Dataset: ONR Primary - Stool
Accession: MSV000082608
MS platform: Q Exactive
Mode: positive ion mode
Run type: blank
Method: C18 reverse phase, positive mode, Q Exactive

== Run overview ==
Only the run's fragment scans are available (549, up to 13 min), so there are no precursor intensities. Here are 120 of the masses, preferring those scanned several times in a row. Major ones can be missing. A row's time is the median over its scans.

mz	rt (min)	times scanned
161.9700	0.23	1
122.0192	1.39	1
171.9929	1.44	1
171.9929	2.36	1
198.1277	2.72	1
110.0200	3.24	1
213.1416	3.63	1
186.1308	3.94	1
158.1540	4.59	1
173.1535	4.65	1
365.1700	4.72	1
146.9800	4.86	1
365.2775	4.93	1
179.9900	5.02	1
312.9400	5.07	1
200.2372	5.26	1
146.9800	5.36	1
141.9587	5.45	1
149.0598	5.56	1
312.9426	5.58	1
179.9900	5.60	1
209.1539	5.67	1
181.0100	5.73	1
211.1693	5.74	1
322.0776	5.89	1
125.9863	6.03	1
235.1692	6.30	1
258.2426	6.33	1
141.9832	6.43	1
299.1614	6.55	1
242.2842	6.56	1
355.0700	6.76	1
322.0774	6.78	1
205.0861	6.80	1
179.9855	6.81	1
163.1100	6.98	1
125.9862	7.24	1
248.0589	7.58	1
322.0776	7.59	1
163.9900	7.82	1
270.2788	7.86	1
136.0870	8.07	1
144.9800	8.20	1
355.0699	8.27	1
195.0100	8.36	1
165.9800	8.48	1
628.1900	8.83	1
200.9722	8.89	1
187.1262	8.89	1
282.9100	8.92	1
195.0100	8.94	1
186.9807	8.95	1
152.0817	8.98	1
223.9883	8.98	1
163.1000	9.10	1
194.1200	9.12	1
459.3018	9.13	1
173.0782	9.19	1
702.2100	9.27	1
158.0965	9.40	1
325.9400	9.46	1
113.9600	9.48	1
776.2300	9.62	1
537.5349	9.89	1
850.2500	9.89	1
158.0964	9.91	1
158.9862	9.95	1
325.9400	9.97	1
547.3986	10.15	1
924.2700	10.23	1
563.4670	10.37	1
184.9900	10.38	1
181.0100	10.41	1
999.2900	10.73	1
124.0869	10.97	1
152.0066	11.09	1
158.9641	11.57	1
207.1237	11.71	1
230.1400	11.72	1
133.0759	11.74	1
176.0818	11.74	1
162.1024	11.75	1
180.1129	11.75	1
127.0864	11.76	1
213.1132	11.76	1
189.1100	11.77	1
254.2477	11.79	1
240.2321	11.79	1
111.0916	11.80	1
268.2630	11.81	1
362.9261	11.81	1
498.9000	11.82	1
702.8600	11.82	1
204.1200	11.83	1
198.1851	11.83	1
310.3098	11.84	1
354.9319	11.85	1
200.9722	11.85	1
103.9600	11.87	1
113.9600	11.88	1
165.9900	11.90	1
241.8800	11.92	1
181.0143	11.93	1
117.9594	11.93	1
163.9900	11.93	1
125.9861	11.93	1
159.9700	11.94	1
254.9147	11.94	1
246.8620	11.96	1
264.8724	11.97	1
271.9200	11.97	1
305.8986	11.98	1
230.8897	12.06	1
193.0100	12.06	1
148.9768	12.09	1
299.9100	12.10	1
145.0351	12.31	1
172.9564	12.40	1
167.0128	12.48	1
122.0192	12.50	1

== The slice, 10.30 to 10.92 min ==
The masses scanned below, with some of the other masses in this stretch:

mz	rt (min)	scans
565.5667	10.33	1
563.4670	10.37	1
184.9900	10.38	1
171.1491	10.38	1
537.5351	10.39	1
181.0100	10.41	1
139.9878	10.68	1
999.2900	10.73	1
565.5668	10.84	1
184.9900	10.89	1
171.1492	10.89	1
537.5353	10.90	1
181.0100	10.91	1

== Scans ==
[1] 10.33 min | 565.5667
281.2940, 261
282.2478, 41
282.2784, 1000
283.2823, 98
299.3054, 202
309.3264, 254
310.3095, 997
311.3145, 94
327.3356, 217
Likely N-[2-(hexadecanoylamino)ethyl]octadecanamide, CCCCCCCCCCCCCCCCCC(=O)NCCNC(=O)CCCCCCCCCCCCCCC or a close isomer (C36H72N2O2, [M+H]+). (p = 0.73). Likely class: Fatty Acyls.
Peak assignments:
  m/z 281.2940 C18H37N2+
  m/z 282.2784 C18H36NO+
  m/z 299.3054 C18H39N2O+
  m/z 309.3264 C20H41N2+
  m/z 310.3095 C20H40NO+
  m/z 327.3356 C20H43N2O+

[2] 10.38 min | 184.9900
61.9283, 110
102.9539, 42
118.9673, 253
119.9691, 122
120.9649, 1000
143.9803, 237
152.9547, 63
Likely inorganic or metal-containing ion. (p = 0.80)

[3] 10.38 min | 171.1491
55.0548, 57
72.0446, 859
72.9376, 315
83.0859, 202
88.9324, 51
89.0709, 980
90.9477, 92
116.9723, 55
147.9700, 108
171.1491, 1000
Tentatively 3-Cyclohexyl-1,1-dimethylurea, CN(C)C(=O)NC1CCCCC1 (C9H18N2O, [M+H]+). (p = 0.58).
Ranked candidates for C9H18N2O [M+H]+:
  3-Cyclohexyl-1,1-dimethylurea, CN(C)C(=O)NC1CCCCC1 (0.58)
  other (0.42)
Peak assignments:
  m/z 55.0548 C4H7+
  m/z 72.0446 C3H6NO+ loss of C6H13N
  m/z 83.0859 C6H11+ loss of C3H8N2O
  m/z 89.0709 C3H9N2O+ loss of C6H10
  m/z 171.1491 C9H19N2O+ precursor

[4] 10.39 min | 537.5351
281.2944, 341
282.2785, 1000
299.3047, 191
Likely N-[2-(hexadecanoylamino)ethyl]hexadecanamide, CCCCCCCCCCCCCCCC(=O)NCCNC(=O)CCCCCCCCCCCCCCC or a close isomer (C34H68N2O2, [M+H]+). (p = 0.72). Likely class: Fatty Acyls.
Peak assignments:
  m/z 281.2944 C18H37N2+
  m/z 282.2785 C18H36NO+
  m/z 299.3047 C18H39N2O+

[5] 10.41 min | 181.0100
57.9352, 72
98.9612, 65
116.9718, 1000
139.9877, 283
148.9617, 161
Likely inorganic or metal-containing ion. (p = 0.80)

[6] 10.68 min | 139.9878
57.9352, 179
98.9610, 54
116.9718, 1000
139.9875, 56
Likely inorganic or metal-containing ion. (p = 0.80)

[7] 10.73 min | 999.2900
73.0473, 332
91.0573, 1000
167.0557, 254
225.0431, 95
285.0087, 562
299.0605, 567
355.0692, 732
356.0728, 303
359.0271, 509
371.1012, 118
Likely siloxane background ion. (p = 0.95)

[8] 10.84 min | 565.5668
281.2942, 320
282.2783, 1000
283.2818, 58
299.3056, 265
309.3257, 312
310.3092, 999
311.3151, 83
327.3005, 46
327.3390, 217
Likely N-[2-(hexadecanoylamino)ethyl]octadecanamide, CCCCCCCCCCCCCCCCCC(=O)NCCNC(=O)CCCCCCCCCCCCCCC or a close isomer (C36H72N2O2, [M+H]+). (p = 0.73). Likely class: Fatty Acyls.
Peak assignments:
  m/z 281.2942 C18H37N2+
  m/z 282.2783 C18H36NO+
  m/z 299.3056 C18H39N2O+
  m/z 309.3257 C20H41N2+
  m/z 310.3092 C20H40NO+
  m/z 327.3005 C19H39N2O2+

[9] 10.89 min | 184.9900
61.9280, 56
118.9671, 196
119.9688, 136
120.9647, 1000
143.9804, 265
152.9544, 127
Likely inorganic or metal-containing ion. (p = 0.80)

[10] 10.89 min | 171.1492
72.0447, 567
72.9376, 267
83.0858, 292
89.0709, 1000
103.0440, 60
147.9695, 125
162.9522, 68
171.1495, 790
Tentatively 3-Cyclohexyl-1,1-dimethylurea, CN(C)C(=O)NC1CCCCC1 (C9H18N2O, [M+H]+). (p = 0.58).
Ranked candidates for C9H18N2O [M+H]+:
  3-Cyclohexyl-1,1-dimethylurea, CN(C)C(=O)NC1CCCCC1 (0.58)
  other (0.42)
Peak assignments:
  m/z 72.0447 C3H6NO+ loss of C6H13N
  m/z 83.0858 C6H11+ loss of C3H8N2O
  m/z 89.0709 C3H9N2O+ loss of C6H10
  m/z 171.1495 C9H19N2O+ precursor

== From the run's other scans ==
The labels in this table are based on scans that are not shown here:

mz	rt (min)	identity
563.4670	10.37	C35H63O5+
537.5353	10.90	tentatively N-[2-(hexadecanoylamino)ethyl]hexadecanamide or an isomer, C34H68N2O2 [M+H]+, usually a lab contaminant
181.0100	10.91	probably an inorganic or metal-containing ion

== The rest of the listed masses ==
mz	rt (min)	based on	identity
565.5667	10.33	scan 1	likely N-[2-(hexadecanoylamino)ethyl]octadecanamide or an isomer, C36H72N2O2 [M+H]+, usually a lab contaminant
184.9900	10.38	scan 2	probably an inorganic or metal-containing ion
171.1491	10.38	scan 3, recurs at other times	tentatively 3-Cyclohexyl-1,1-dimethylurea, C9H18N2O [M+H]+ (perhaps background, or a peak's tail)
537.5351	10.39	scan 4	likely N-[2-(hexadecanoylamino)ethyl]hexadecanamide or an isomer, C34H68N2O2 [M+H]+, usually a lab contaminant
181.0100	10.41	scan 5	probably an inorganic or metal-containing ion
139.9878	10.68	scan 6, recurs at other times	probably an inorganic or metal-containing ion (perhaps background, or a peak's tail)
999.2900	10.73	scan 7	probably a siloxane background ion
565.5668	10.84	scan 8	likely N-[2-(hexadecanoylamino)ethyl]octadecanamide or an isomer, C36H72N2O2 [M+H]+, usually a lab contaminant
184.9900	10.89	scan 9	probably an inorganic or metal-containing ion
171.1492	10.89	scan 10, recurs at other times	tentatively 3-Cyclohexyl-1,1-dimethylurea, C9H18N2O [M+H]+ (perhaps background, or a peak's tail)